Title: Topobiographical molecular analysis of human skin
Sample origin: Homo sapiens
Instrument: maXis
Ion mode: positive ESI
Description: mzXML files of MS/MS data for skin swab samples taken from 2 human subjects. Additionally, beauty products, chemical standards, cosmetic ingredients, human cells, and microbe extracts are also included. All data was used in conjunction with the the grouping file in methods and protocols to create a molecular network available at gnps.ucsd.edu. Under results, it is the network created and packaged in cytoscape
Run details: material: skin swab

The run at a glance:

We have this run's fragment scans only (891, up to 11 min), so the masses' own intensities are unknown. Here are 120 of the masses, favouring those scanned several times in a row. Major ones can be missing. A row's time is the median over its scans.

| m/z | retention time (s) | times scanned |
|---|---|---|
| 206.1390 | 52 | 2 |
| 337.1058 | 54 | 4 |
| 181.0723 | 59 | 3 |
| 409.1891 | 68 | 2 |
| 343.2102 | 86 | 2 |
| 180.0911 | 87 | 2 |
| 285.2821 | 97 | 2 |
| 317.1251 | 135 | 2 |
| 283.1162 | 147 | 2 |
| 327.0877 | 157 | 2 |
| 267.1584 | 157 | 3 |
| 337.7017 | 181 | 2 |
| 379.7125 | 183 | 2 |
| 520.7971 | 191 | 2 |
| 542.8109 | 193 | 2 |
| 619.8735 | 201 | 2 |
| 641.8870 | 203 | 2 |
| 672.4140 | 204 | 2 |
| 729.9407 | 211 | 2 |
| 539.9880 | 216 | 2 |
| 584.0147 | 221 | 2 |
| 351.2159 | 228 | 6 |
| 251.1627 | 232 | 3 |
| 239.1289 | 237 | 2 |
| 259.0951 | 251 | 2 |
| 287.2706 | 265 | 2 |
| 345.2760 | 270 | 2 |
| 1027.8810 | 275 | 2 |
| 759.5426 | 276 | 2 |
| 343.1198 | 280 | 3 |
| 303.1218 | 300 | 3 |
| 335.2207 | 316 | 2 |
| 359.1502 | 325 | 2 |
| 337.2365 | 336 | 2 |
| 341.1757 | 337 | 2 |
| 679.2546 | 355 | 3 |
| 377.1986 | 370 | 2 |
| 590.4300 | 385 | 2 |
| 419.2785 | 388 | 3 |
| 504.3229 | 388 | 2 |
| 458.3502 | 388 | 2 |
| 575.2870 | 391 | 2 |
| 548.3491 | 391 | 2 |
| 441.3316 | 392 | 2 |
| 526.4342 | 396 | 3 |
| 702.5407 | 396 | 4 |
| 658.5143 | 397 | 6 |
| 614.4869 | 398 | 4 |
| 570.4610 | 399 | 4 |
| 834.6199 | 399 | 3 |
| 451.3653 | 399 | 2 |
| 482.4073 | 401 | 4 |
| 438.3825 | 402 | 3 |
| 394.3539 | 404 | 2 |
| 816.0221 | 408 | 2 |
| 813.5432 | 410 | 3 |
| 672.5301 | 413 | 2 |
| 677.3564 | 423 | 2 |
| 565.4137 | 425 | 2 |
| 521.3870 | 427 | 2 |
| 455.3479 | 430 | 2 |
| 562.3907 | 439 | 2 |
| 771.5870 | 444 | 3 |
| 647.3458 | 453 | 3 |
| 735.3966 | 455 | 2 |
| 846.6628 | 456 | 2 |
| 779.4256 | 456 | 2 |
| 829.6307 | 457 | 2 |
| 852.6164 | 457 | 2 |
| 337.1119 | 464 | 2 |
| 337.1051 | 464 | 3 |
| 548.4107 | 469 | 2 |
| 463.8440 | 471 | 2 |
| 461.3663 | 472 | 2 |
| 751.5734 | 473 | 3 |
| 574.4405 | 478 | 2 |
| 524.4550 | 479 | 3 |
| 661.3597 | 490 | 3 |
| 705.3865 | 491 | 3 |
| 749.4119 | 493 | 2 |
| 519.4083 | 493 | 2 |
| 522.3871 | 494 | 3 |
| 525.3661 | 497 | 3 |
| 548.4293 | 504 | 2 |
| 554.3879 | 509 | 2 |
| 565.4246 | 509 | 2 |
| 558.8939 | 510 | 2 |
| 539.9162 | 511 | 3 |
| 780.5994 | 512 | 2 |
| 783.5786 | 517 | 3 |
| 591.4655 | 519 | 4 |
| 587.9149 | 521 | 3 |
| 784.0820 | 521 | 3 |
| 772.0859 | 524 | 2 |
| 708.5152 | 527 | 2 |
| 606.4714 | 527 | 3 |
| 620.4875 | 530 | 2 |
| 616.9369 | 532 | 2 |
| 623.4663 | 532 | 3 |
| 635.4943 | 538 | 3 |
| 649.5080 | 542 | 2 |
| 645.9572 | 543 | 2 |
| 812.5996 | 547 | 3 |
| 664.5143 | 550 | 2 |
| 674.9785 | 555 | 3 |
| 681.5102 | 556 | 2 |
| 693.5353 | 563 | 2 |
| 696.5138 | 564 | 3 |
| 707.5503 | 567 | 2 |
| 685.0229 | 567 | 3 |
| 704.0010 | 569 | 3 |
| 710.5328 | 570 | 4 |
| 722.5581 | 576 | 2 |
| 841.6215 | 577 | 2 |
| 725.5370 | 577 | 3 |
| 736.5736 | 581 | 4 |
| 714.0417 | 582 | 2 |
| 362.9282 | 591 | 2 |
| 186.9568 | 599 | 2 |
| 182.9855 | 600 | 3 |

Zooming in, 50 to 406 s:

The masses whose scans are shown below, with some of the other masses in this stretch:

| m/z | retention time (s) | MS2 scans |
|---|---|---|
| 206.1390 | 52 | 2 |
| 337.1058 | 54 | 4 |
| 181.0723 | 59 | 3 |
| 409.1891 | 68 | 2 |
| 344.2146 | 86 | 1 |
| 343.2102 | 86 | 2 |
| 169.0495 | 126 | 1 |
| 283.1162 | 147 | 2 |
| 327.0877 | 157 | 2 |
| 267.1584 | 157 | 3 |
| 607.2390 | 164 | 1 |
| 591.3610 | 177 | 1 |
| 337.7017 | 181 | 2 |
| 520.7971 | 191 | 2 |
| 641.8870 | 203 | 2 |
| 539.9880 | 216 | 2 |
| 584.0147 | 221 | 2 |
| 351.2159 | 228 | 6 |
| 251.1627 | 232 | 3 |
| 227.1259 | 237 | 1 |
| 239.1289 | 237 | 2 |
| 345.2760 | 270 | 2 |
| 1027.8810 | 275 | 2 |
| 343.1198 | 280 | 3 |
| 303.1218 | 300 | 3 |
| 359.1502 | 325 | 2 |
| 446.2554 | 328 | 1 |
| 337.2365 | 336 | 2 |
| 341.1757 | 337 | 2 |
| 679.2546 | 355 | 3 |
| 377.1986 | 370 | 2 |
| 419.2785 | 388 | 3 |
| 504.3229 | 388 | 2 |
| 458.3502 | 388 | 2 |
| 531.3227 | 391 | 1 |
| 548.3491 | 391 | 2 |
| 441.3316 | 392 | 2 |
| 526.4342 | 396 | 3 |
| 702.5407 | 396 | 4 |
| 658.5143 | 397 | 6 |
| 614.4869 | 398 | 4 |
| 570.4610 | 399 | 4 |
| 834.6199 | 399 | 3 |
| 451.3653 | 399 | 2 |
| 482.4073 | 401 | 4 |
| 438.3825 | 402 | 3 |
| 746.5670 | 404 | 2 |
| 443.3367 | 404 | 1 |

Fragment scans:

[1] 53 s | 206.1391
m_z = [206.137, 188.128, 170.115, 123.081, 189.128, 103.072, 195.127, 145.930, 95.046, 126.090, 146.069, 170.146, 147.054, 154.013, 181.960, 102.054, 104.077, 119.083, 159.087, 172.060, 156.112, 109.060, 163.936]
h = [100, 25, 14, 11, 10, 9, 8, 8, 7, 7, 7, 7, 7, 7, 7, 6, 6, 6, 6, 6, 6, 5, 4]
The ion is C9H20NO4+.

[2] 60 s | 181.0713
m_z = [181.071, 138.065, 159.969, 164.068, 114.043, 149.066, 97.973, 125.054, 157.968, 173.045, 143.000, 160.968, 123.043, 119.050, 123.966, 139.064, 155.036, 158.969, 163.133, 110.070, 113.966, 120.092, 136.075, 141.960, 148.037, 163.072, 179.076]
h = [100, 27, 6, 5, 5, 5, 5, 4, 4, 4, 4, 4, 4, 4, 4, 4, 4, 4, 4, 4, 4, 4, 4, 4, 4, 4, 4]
The ion is C7H9N4O2+. A better scan would help confirm this.

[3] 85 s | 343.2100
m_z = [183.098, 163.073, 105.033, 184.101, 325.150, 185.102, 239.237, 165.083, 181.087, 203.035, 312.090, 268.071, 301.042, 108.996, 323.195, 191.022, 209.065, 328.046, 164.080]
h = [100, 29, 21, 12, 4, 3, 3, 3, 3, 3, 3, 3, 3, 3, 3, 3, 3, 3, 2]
Tentative composition C16H32NaO6+. A better scan would help confirm this.
Assigned peaks: 105.033 C7H5O+; 183.098 C8H16NaO3+

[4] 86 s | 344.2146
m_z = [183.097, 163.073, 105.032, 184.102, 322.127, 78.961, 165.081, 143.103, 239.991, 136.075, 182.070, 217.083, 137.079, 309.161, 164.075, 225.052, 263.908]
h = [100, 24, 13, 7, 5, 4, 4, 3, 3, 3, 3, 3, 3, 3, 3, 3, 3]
Tentative composition C16H32NaO6+. The selected precursor is its M+1 isotope peak.

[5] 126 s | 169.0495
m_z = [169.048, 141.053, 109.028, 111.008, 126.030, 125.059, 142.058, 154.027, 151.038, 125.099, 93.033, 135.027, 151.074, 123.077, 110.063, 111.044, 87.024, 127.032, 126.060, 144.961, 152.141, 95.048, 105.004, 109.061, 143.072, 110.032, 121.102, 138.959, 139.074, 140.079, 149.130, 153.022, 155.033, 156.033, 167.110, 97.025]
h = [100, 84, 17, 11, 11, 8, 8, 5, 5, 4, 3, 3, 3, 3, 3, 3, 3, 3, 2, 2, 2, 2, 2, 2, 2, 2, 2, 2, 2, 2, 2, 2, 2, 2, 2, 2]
Ion C8H9O4+, likely [M+H]+ of C8H8O4; structure open.
Assigned peaks: 109.028 C6H5O2+; 111.008 C5H3O3+; 125.059 C7H9O2+; 141.053 C7H9O3+; 151.038 C8H7O3+; 169.048 C8H9O4+ precursor

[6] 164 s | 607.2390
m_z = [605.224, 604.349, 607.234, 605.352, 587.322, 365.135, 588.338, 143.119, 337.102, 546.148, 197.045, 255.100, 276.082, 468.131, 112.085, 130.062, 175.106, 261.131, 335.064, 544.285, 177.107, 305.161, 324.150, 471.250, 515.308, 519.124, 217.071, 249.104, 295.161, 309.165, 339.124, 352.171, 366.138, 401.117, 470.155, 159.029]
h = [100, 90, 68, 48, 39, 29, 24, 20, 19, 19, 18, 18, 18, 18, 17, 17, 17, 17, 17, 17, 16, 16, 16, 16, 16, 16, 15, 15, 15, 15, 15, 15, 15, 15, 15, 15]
Tentative composition C28H40NaO13+. This ion alone may not settle the call.

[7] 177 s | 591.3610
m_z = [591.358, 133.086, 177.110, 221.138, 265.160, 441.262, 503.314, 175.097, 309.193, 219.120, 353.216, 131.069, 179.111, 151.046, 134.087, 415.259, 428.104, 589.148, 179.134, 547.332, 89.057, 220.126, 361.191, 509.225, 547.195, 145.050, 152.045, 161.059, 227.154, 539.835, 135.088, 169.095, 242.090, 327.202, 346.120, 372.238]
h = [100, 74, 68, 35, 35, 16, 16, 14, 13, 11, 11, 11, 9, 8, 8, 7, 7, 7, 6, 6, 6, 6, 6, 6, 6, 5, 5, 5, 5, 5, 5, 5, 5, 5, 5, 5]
Likely HO-PEG13-OH, OCCOCCOCCOCCOCCOCCOCCOCCOCCOCCOCCOCCOCCO (C26H54O14, [M+H]+). Class: Organooxygen compounds.
Ranked candidates for C26H54O14 [M+H]+: HO-PEG13-OH, OCCOCCOCCOCCOCCOCCOCCOCCOCCOCCOCCOCCOCCO (83%); not listed (17%)
Assigned peaks: 131.069 C6H11O3+; 133.086 C6H13O3+ (*CCOCCOCCO); 145.050 C6H9O4+; 161.059 C10H9O2+; 175.097 C8H15O4+; 177.110 C8H17O4+ (*CCOCCOCCOCCO); 219.120 C10H19O5+; 221.138 C10H21O5+ (*CCOCCOCCOCCOCCO); 265.160 C19H21O+; 327.202 C14H31O8+ (*OCCOCCOCCOCCOCCOCCOCCO); 353.216 C16H33O8+ (*CCOCCOCCOCCOCCOCCOCCOCCO); 441.262 C20H41O10+ (*CCOCCOCCOCCOCCOCCOCCOCCOCCOCCO); 547.332 C24H51O13+; 591.358 C26H55O14+ precursor

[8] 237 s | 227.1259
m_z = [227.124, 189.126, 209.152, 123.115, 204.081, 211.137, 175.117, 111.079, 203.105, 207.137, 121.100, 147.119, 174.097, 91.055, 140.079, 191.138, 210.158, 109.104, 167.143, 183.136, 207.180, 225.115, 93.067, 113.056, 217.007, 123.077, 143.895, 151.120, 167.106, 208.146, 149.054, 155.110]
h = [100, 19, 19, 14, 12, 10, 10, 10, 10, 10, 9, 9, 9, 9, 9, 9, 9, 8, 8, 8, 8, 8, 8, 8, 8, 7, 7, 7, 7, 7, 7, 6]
Tentative composition C12H19O4+. The call may need more than this one scan.

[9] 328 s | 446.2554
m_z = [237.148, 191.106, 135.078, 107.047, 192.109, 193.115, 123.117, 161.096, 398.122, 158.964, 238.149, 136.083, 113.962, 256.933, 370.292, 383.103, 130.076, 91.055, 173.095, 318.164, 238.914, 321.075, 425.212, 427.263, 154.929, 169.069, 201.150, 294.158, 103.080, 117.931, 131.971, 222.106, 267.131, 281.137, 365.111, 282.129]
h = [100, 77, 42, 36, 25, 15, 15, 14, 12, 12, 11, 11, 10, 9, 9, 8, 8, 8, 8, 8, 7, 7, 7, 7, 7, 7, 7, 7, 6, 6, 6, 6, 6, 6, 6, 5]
Tentative composition C25H36NO6+.
Assigned peaks: 91.055 C7H7+; 107.047 C7H7O+; 123.117 C9H15+; 161.096 C11H13O+; 169.069 C5H13O6+; 173.095 C12H13O+; 191.106 C12H15O2+; 237.148 C14H21O3+; 281.137 C15H21O5+; 282.129 C14H20NO5+

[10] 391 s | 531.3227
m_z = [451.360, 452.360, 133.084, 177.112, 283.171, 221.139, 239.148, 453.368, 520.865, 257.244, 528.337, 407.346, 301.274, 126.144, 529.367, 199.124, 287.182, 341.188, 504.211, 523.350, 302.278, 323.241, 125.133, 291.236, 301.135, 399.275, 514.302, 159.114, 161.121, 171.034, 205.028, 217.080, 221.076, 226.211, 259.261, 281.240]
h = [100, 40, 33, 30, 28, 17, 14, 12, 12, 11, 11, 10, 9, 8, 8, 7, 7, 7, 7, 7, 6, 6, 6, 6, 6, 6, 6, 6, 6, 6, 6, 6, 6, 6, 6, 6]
Tentatively CCCCCCCCCCCCOCCOCCOCCOCCOCCOCCOS(=O)(=O)O or a related isomer (C24H50O10S, [M+H]+). Class: Organic sulfuric acids and derivatives. A better scan would help confirm this.
Assigned peaks: 125.133 C9H17+; 133.084 C6H13O3+; 159.114 C12H15+; 177.112 C8H17O4+; 221.139 C10H21O5+; 257.244 C16H33O2+; 259.261 C16H35O2+; 291.236 C16H35O2S+; 301.274 C18H37O3+; 323.241 C16H35O6+; 399.275 C22H39O6+; 451.360 C24H51O7+

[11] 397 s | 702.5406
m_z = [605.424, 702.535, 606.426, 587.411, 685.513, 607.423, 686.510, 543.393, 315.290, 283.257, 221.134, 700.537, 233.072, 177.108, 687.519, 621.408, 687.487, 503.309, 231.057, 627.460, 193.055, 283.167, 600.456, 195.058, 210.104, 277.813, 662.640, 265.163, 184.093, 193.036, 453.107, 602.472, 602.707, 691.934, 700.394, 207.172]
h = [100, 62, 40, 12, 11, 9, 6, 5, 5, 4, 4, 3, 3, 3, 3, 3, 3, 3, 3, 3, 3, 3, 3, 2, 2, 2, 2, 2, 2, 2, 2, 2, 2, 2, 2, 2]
Tentative composition C35H76NO12+. A better scan would help confirm this.

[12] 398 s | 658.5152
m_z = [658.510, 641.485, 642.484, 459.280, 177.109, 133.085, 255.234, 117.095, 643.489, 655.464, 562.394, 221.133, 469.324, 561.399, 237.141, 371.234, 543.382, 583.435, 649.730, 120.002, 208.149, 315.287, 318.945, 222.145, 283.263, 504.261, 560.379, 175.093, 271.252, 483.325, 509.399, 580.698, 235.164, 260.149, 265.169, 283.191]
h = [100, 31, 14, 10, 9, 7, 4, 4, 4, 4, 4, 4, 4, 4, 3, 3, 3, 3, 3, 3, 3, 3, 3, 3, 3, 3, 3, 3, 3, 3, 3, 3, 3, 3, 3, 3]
Tentative composition C33H72NO11+. A better scan would help confirm this.
Ranked candidates for C33H68O11 [M+NH4]+: C13-Alcohol-10-ethoxylate, CCCCCCCCCCCCCOCCOCCOCCOCCOCCOCCOCCOCCOCCOCCO (22%); CC(C)CCCCCCCCCCOCCOCCOCCOCCOCCOCCOCCOCCOCCOCCO (6%); not listed (72%)
Assigned peaks: 133.085 C6H13O3+; 177.109 C8H17O4+; 221.133 C17H17+; 260.149 C12H22NO5+; 283.191 C16H27O4+; 283.263 C18H35O2+; 315.287 C19H39O3+; 459.280 C20H43O11+; 509.399 C27H57O8+; 583.435 C30H63O10+; 641.485 C33H69O11+; 658.510 C33H72NO11+ precursor

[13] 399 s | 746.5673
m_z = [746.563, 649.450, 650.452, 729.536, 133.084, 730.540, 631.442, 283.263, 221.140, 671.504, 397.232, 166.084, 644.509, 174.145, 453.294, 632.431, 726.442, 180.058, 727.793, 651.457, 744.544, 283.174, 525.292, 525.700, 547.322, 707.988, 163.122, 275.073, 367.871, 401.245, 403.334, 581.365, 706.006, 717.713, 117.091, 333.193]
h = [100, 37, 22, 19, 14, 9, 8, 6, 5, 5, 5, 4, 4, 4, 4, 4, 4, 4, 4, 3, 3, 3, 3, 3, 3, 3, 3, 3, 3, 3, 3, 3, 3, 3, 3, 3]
Tentative composition C37H80NO13+. A better scan would help confirm this.
Ranked candidates for C37H76O13 [M+NH4]+: CCCCCCCCCCCCCOCCOCCOCCOCCOCCOCCOCCOCCOCCOCCOCCOCCO (21%); not listed (79%)
Assigned peaks: 117.091 C6H13O2+; 133.084 C6H13O3+; 166.084 C9H12NO2+; 275.073 C11H15O8+; 283.174 C12H27O7+; 283.263 C18H35O2+; 397.232 C25H33O4+; 403.334 C30H43+; 644.509 C36H70NO8+; 729.536 C37H77O13+; 746.563 C37H80NO13+ precursor

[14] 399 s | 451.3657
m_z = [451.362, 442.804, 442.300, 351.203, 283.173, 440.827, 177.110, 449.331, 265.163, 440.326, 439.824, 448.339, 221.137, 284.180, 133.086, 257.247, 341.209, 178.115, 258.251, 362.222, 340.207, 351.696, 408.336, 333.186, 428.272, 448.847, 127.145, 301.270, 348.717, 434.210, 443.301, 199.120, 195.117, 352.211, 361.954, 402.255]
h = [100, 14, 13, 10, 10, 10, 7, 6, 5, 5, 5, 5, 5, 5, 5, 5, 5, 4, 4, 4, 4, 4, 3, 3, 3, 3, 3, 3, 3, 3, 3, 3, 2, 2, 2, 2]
The ion is C24H51O7+. A better scan would help confirm this.

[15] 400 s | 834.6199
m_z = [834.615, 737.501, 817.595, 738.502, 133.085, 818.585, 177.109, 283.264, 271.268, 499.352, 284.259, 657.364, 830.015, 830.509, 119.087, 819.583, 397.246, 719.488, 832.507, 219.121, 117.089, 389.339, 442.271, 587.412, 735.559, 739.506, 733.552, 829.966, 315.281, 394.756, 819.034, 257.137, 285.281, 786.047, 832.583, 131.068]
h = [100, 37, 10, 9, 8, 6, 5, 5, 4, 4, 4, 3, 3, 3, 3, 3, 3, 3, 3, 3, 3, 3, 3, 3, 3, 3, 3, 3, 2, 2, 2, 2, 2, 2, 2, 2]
Tentative composition C41H88NO15+. A better scan would help confirm this.

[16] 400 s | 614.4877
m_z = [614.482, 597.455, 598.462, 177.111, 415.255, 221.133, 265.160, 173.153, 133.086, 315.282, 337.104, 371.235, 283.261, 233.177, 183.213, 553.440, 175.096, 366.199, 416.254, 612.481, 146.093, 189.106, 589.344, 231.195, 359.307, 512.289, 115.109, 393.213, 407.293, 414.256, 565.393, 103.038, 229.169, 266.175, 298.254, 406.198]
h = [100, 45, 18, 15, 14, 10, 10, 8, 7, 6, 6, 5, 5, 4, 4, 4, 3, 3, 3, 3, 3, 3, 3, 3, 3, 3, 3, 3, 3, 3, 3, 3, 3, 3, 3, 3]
Ion C31H68NO10+, likely [M+NH4]+ of C31H64O10; structure open. A better scan would help confirm this.
Assigned peaks: 103.038 C4H7O3+; 115.109 C7H15O+; 133.086 C6H13O3+; 173.153 C10H21O2+; 175.096 C8H15O4+; 177.111 C8H17O4+; 221.133 C17H17+; 231.195 C13H27O3+; 266.175 C15H24NO3+; 283.261 C18H35O2+; 298.254 C21H32N+; 415.255 C18H39O10+; 597.455 C31H65O10+; 614.482 C31H68NO10+ precursor

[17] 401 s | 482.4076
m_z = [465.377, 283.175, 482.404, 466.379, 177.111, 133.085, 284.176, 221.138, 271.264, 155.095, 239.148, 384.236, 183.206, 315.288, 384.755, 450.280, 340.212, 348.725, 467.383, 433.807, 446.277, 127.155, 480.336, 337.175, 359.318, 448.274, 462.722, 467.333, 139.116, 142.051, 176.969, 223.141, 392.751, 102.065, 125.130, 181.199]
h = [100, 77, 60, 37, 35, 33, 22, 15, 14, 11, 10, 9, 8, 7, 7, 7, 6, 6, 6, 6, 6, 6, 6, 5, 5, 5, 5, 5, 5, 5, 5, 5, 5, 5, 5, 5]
Ion C25H56NO7+, likely [M+NH4]+ of C25H52O7; structure open. Class: Organooxygen compounds. A better scan would help confirm this.
Ranked candidates for C25H52O7 [M+NH4]+: CCCCCCCCCCCCCOCCOCCOCCOCCOCCOCCO (27%); CC(C)CCCCCCCCCCOCCOCCOCCOCCOCCOCCO (12%); not listed (61%)
Assigned peaks: 125.130 C9H17+; 239.148 C10H23O6+; 283.175 C12H27O7+; 465.377 C25H53O7+; 482.404 C25H56NO7+ precursor

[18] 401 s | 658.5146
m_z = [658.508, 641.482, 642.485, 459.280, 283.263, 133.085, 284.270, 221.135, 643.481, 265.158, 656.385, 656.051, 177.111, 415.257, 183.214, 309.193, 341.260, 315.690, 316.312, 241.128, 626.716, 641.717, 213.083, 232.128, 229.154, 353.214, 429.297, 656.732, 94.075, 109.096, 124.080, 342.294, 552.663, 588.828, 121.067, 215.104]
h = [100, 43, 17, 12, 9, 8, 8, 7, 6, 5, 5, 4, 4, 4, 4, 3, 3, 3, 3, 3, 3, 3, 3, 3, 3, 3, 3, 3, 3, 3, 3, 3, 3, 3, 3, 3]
Tentative composition C33H72NO11+. A better scan would help confirm this.
Ranked candidates for C33H68O11 [M+NH4]+: C13-Alcohol-10-ethoxylate, CCCCCCCCCCCCCOCCOCCOCCOCCOCCOCCOCCOCCOCCOCCO (26%); CC(C)CCCCCCCCCCOCCOCCOCCOCCOCCOCCOCCOCCOCCOCCO (7%); not listed (67%)
Assigned peaks: 133.085 C6H13O3+; 177.111 C8H17O4+; 215.104 C14H15O2+; 221.135 C10H21O5+; 241.128 C9H21O7+; 265.158 C19H21O+; 283.263 C18H35O2+; 342.294 C20H40NO3+; 353.214 C16H33O8+; 459.280 C20H43O11+; 641.482 C33H69O11+; 658.508 C33H72NO11+ precursor

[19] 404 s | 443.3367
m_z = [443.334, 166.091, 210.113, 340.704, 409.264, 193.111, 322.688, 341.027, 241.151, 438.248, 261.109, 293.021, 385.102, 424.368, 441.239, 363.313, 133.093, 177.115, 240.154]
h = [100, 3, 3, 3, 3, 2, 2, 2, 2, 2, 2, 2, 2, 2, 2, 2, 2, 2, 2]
The ion is C23H48NaO6+. This ion alone may not settle the call.

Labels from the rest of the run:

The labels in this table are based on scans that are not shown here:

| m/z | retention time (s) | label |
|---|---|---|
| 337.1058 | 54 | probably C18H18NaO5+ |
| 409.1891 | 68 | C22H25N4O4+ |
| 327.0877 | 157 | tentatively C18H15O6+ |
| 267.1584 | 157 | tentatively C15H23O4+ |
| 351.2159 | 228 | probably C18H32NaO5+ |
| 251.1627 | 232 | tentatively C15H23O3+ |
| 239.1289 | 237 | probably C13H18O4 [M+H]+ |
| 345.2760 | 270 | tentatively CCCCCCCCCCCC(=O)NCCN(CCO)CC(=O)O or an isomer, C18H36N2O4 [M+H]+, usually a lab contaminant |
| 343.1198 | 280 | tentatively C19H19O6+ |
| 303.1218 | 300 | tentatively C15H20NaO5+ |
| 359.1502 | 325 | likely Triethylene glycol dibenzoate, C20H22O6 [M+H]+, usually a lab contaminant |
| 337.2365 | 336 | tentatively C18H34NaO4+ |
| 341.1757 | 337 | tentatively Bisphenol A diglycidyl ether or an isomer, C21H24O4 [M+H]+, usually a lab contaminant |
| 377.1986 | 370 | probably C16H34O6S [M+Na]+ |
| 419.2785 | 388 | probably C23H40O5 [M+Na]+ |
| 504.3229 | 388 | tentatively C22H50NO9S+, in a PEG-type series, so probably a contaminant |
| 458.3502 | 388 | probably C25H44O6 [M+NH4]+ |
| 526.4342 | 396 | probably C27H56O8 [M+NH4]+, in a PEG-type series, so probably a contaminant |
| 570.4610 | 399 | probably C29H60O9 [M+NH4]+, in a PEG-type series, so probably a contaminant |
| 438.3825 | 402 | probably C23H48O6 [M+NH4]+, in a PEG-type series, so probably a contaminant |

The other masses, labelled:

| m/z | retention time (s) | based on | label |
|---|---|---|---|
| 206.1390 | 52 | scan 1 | probably C9H20NO4+ |
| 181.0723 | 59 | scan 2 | probably C7H9N4O2+ |
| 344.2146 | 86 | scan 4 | perhaps an isotope peak of C16H32NaO6+ |
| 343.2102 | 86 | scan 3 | tentatively C16H32NaO6+ |
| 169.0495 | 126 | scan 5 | probably C8H8O4 [M+H]+ |
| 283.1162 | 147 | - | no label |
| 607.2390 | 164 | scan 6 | tentatively C28H40NaO13+ |
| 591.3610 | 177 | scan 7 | likely HO-PEG13-OH, C26H54O14 [M+H]+, usually a lab contaminant |
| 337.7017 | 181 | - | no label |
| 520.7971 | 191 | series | likely an ethoxylated polymer, in a series 44.026 Da apart in neutral mass |
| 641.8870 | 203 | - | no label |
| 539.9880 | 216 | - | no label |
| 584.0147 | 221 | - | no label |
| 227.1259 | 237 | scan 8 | tentatively C12H19O4+ |
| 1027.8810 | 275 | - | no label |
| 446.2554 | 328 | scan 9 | tentatively C25H36NO6+ |
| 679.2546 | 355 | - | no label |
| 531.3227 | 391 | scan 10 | tentatively CCCCCCCCCCCCOCCOCCOCCOCCOCCOCCOS(=O)(=O)O or an isomer, C24H50O10S [M+H]+, usually a lab contaminant |
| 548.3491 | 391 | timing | probably [M+NH4]+ of the molecule that gives 531.3227 (tentatively CCCCCCCCCCCCOCCOCCOCCOCCOCCOCCOS(=O)(=O)O or an isomer), usually a lab contaminant |
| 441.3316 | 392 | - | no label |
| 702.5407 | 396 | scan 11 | tentatively C35H76NO12+, in a PEG-type series, so probably a contaminant |
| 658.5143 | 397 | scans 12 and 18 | tentatively C33H72NO11+, in a PEG-type series, so probably a contaminant |
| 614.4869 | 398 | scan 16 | probably C31H64O10 [M+NH4]+, in a PEG-type series, so probably a contaminant |
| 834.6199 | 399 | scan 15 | tentatively C41H88NO15+, in a PEG-type series, so probably a contaminant |
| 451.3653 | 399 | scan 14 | probably C24H51O7+ |
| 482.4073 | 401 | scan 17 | probably C25H52O7 [M+NH4]+, in a PEG-type series, so probably a contaminant |
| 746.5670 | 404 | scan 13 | tentatively C37H80NO13+, in a PEG-type series, so probably a contaminant |
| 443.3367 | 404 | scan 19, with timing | probably [M+Na]+ of the molecule that gives 438.3825 (C23H48O6), in a PEG-type series, so probably a contaminant |

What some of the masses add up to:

- At 391 s, 2 masses probably come from one molecule, tentatively CCCCCCCCCCCCOCCOCCOCCOCCOCCOCCOS(=O)(=O)O or an isomer (C24H50O10S), usually a lab contaminant: 531.3227 [M+H]+ and 548.3491 [M+NH4]+.
- At 402 s, 2 masses probably come from one molecule, C23H48O6, in a PEG-type series, so probably a contaminant: 438.3825 [M+NH4]+ and 443.3367 [M+Na]+.